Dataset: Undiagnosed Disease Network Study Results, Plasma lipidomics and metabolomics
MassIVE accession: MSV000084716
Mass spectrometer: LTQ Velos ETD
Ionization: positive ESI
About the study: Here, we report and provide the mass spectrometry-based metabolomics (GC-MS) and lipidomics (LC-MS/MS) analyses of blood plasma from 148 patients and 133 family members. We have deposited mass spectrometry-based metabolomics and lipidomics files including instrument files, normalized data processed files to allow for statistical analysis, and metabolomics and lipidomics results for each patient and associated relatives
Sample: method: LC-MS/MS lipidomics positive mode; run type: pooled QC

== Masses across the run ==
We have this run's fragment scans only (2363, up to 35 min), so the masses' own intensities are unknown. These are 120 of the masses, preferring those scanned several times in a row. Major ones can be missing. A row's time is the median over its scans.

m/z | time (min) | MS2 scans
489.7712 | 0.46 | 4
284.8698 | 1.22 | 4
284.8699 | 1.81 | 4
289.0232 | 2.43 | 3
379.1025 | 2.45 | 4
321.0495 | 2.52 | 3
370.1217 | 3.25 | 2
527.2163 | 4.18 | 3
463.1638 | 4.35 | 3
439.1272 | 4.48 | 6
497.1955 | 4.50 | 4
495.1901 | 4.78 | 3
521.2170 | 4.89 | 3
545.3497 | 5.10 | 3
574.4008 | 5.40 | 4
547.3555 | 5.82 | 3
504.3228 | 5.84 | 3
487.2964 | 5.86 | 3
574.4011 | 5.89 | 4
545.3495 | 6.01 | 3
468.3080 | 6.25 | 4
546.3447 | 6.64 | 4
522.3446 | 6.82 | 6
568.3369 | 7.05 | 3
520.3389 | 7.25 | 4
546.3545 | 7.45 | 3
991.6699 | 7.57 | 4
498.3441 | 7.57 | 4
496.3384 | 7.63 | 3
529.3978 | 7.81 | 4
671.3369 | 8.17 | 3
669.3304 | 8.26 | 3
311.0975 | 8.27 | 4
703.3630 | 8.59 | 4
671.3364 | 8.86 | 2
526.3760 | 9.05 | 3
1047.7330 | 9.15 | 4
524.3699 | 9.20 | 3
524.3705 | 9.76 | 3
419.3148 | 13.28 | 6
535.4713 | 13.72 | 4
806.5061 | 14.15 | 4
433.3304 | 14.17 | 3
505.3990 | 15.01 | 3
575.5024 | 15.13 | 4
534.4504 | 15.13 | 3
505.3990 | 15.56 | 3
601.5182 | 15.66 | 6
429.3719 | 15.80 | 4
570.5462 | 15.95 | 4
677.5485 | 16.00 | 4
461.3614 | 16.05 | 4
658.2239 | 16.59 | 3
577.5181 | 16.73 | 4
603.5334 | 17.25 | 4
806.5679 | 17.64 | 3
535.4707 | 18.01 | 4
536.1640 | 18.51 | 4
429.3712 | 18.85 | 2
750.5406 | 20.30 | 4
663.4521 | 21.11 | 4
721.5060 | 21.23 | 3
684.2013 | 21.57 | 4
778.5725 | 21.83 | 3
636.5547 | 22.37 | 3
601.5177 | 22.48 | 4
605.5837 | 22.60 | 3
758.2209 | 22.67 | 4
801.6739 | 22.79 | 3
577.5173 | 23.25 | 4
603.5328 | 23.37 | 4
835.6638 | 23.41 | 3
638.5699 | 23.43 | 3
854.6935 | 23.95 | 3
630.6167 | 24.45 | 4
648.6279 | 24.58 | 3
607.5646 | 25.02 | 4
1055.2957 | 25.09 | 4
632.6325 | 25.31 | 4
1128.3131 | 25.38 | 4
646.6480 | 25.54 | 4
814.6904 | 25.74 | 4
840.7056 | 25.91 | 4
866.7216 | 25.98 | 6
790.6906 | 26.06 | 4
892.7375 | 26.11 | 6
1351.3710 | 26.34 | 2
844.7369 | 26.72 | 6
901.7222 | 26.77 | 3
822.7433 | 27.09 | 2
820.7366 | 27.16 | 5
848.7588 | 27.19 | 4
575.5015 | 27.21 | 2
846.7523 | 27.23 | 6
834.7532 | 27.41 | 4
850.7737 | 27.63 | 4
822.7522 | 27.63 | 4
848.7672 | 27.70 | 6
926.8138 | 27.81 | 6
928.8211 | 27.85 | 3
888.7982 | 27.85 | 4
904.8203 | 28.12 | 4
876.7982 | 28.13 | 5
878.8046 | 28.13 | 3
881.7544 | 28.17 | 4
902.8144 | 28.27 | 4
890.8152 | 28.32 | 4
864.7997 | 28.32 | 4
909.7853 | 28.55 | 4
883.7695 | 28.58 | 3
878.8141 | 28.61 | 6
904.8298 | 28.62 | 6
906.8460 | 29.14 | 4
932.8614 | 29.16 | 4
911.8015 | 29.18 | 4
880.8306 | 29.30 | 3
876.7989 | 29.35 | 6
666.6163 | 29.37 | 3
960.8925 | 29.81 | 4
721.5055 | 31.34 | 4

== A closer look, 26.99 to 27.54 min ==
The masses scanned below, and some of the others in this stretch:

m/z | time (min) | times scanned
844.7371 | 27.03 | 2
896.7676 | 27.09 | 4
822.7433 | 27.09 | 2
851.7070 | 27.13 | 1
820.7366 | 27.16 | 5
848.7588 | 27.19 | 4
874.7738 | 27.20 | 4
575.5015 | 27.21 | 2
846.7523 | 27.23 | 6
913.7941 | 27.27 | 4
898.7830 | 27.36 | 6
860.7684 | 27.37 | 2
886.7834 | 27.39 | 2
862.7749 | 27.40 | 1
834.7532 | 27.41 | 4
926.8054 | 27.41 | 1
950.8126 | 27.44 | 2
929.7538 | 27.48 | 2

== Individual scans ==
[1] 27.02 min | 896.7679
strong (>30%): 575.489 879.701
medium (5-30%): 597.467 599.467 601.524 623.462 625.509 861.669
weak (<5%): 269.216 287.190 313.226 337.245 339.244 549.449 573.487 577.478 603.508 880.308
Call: Best ion formula, uncertain: C57H102NO6+. Estimated probability 0.77. Likely class: Glycerolipids.
Assigned peaks:
- 575.489: C36H65NO4+•
- 599.467: C38H63O5+

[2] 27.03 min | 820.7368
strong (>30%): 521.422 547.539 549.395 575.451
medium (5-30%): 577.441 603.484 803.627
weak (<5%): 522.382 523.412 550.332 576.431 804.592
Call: Best ion formula, uncertain: C51H98NO6+. Much of the strong signal is not assigned to this ion.

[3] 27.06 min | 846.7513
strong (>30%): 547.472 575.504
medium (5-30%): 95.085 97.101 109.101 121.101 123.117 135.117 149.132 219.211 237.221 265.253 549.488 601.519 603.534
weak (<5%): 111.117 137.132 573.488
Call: triacylglycerol; TG 50:3; C53H96O6; [M+NH4]+.
Assigned peaks:
- 95.085: C7H11+
- 97.101: C7H13+
- 109.101: C8H13+
- 111.117: C8H15+
- 121.101: C9H13+
- 123.117: C9H15+
- 135.117: C10H15+
- 149.132: C11H17+
- 219.211: C16H27+
- 237.221: C16H29O+
- 265.253: C18H33O+
- 547.472: C35H63O4+
- 549.488: C35H65O4+
- 573.488: C37H65O4+
- 575.504: C37H67O4+
- 601.519: C39H69O4+
- 603.534: C39H71O4+

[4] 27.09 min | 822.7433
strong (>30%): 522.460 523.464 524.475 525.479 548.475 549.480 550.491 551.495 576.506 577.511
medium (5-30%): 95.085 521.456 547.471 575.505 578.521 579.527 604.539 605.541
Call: Ion formula C51H98NO6+; adduct and structure open. The selected precursor is its M+2 isotope peak.

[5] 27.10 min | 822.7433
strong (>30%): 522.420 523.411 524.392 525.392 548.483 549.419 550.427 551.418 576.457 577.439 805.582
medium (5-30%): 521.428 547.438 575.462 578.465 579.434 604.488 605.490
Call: Best ion formula, uncertain: C51H98NO6+. The selected precursor is its M+2 isotope peak.

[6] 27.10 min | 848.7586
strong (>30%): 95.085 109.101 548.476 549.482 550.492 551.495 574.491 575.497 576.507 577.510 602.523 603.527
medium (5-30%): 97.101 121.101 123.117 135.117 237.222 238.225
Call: Ion formula C53H100NO6+; adduct and structure open. The selected precursor is its M+2 isotope peak.

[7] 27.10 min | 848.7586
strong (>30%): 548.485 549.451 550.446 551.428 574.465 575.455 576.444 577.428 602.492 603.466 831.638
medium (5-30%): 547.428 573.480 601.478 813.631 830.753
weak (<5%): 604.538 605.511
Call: Best ion formula, uncertain: C53H100NO6+. The selected precursor is its M+2 isotope peak.

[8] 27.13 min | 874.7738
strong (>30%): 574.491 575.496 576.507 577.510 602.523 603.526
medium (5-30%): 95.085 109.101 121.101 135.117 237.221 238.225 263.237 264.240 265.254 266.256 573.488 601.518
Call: Best ion formula, uncertain: C55H102NO6+. The selected precursor is its M+2 isotope peak.

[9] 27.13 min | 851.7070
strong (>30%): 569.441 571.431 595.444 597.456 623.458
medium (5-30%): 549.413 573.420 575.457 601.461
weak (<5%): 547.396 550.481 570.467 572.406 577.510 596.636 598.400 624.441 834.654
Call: Best ion formula, uncertain: C53H96NaO6+. This scan alone may not settle the call.

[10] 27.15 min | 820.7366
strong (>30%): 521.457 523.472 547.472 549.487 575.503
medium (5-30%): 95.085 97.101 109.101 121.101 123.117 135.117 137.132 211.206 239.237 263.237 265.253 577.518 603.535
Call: triacylglycerol; TG 48:2; C51H94O6; [M+NH4]+. Only the total of carbons and double bonds is known.
Assigned peaks:
- 95.085: C7H11+
- 97.101: C7H13+
- 109.101: C8H13+
- 121.101: C9H13+
- 123.117: C9H15+
- 135.117: C10H15+
- 137.132: C10H17+
- 211.206: C14H27O+
- 239.237: C16H31O+
- 263.237: C18H31O+
- 265.253: C18H33O+
- 521.457: C33H61O4+
- 523.472: C33H63O4+
- 547.472: C35H63O4+
- 549.487: C35H65O4+
- 575.503: C37H67O4+
- 577.518: C37H69O4+
- 603.535: C39H71O4+

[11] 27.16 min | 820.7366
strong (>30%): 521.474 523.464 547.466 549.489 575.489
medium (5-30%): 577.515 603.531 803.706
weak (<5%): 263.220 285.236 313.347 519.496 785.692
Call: Ion formula C51H98NO6+; adduct and structure open.

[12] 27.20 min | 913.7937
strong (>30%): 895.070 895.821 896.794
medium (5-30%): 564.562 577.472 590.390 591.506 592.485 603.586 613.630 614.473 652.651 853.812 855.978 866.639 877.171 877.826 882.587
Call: Best ion formula, uncertain: C57H105N2O6+. Another ion of the same compound would help confirm this.

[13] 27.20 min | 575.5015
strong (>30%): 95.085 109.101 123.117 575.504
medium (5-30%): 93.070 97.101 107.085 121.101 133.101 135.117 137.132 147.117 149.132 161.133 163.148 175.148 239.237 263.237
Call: Ion formula C37H67O4+; adduct and structure open. Estimated probability 0.99. Likely class: Glycerolipids.
Assigned peaks:
- 93.070: C7H9+
- 95.085: C7H11+
- 97.101: C7H13+
- 107.085: C8H11+
- 109.101: C8H13+
- 121.101: C9H13+
- 123.117: C9H15+
- 133.101: C10H13+
- 135.117: C10H15+
- 137.132: C10H17+
- 147.117: C11H15+
- 149.132: C11H17+
- 161.133: C12H17+
- 163.148: C12H19+
- 175.148: C13H19+
- 239.237: C16H31O+
- 263.237: C18H31O+
- 575.504: C37H67O4+ (precursor)

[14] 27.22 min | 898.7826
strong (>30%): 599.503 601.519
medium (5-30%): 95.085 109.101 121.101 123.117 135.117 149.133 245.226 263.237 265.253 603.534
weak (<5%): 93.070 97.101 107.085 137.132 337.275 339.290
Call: triacylglycerol; TG 54:5; C57H100O6; [M+NH4]+. Only the total of carbons and double bonds is known.
Assigned peaks:
- 93.070: C7H9+
- 95.085: C7H11+
- 97.101: C7H13+
- 107.085: C8H11+
- 109.101: C8H13+
- 121.101: C9H13+
- 123.117: C9H15+
- 135.117: C10H15+
- 137.132: C10H17+
- 149.133: C11H17+
- 245.226: C18H29+
- 263.237: C18H31O+
- 265.253: C18H33O+
- 337.275: C21H37O3+
- 599.503: C39H67O4+
- 601.519: C39H69O4+
- 603.534: C39H71O4+

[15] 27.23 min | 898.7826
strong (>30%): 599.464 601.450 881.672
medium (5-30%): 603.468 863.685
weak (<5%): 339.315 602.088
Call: Best ion formula, uncertain: C57H104NO6+.

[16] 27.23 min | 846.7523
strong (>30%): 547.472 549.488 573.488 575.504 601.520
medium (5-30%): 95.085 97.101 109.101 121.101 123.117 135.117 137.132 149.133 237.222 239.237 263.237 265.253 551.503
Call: Lipid: TG 50:3 (C53H96O6, [M+NH4]+). Sum composition; the individual chains are not resolved.
Assigned peaks:
- 95.085: C7H11+
- 97.101: C7H13+
- 109.101: C8H13+
- 121.101: C9H13+
- 123.117: C9H15+
- 135.117: C10H15+
- 137.132: C10H17+
- 149.133: C11H17+
- 237.222: C16H29O+
- 239.237: C16H31O+
- 263.237: C18H31O+
- 265.253: C18H33O+
- 547.472: C35H63O4+
- 549.488: C35H65O4+
- 551.503: C35H67O4+
- 573.488: C37H65O4+
- 575.504: C37H67O4+
- 601.520: C39H69O4+

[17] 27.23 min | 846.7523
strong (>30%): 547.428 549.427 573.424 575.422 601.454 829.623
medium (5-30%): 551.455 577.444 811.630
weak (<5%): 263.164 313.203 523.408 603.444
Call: Ion formula C53H100NO6+; adduct and structure open. This scan alone may not settle the call. Much of the strong signal is not assigned to this ion.

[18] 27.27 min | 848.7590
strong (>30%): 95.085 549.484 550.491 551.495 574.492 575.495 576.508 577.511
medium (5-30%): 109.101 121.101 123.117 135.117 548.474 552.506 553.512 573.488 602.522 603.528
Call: Ion formula C53H100NO6+; adduct and structure open. The selected precursor is its M+2 isotope peak.

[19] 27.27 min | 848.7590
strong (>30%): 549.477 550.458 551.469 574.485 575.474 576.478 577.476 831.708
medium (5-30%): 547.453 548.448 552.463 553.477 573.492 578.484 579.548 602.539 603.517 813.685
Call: Ion formula C53H100NO6+; adduct and structure open. The selected precursor is its M+2 isotope peak.

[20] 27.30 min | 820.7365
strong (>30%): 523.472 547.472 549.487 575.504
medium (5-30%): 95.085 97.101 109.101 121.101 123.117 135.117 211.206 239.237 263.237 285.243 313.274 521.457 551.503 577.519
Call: [M+NH4]+ of TG 48:2, C51H94O6 (rule-based lipid annotation). Sum composition; the individual chains are not resolved.
Assigned peaks:
- 95.085: C7H11+
- 97.101: C7H13+
- 109.101: C8H13+
- 121.101: C9H13+
- 123.117: C9H15+
- 135.117: C10H15+
- 211.206: C14H27O+
- 239.237: C16H31O+
- 263.237: C18H31O+
- 285.243: C17H33O3+
- 313.274: C19H37O3+
- 521.457: C33H61O4+
- 523.472: C33H63O4+
- 547.472: C35H63O4+
- 549.487: C35H65O4+
- 551.503: C35H67O4+
- 575.504: C37H67O4+
- 577.519: C37H69O4+

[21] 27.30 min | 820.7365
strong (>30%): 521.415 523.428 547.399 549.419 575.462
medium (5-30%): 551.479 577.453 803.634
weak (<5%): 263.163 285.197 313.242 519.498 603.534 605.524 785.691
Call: Ion formula C51H98NO6+; adduct and structure open. This scan alone may not settle the call. Much of the strong signal is not assigned to this ion.

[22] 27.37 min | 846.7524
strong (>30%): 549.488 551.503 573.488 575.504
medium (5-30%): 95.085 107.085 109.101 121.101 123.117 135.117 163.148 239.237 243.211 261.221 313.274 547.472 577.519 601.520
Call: Level 3: TG 50:3 | C53H96O6 | [M+NH4]+. Sum composition; the individual chains are not resolved.
Assigned peaks:
- 95.085: C7H11+
- 107.085: C8H11+
- 109.101: C8H13+
- 121.101: C9H13+
- 123.117: C9H15+
- 135.117: C10H15+
- 163.148: C12H19+
- 239.237: C16H31O+
- 243.211: C18H27+
- 261.221: C18H29O+
- 313.274: C19H37O3+
- 547.472: C35H63O4+
- 549.488: C35H65O4+
- 551.503: C35H67O4+
- 573.488: C37H65O4+
- 575.504: C37H67O4+
- 577.519: C37H69O4+
- 601.520: C39H69O4+

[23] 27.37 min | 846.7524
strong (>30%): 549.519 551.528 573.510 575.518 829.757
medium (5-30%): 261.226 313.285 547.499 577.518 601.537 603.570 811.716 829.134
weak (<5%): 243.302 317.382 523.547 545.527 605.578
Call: Ion formula C53H100NO6+; adduct and structure open. Estimated probability 0.90. Likely class: Glycerolipids. This scan alone may not settle the call.
Assigned peaks:
- 523.547: C35H71O2+
- 573.510: C34H69O6+
- 577.518: C37H69O4+
- 601.537: C36H73O6+
- 603.570: C40H75O3+
- 811.716: C53H95O5+ (loss of H2O + NH3)

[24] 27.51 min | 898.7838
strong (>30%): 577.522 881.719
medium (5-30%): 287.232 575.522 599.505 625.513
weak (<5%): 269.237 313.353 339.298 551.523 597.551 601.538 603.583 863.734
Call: Ion formula C57H104NO6+; adduct and structure open. Estimated probability 0.92. Likely class: Glycerolipids.
Assigned peaks:
- 575.522: C34H71O6+
- 577.522: C40H67NO+•
- 599.505: C39H67O4+

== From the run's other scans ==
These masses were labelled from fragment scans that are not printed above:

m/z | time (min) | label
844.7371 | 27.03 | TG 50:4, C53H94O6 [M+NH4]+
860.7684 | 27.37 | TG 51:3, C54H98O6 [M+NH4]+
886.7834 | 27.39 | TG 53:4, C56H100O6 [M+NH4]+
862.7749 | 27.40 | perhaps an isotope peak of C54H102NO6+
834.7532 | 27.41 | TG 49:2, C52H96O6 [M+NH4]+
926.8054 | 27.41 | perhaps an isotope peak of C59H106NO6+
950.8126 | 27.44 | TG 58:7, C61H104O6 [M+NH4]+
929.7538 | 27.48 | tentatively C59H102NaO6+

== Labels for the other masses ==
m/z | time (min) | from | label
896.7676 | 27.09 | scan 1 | tentatively C57H102NO6+
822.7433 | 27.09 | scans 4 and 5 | perhaps an isotope peak of C51H98NO6+
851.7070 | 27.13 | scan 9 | tentatively C53H96NaO6+
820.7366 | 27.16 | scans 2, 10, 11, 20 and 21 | TG 48:2, C51H94O6 [M+NH4]+
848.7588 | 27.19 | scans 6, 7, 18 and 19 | perhaps an isotope peak of C53H100NO6+
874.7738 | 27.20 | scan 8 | perhaps an isotope peak of C55H102NO6+
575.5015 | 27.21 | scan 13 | C37H67O4+
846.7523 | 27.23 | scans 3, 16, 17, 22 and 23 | TG 50:3, C53H96O6 [M+NH4]+
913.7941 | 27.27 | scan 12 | tentatively C57H105N2O6+
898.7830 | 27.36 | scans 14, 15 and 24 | TG 54:5, C57H100O6 [M+NH4]+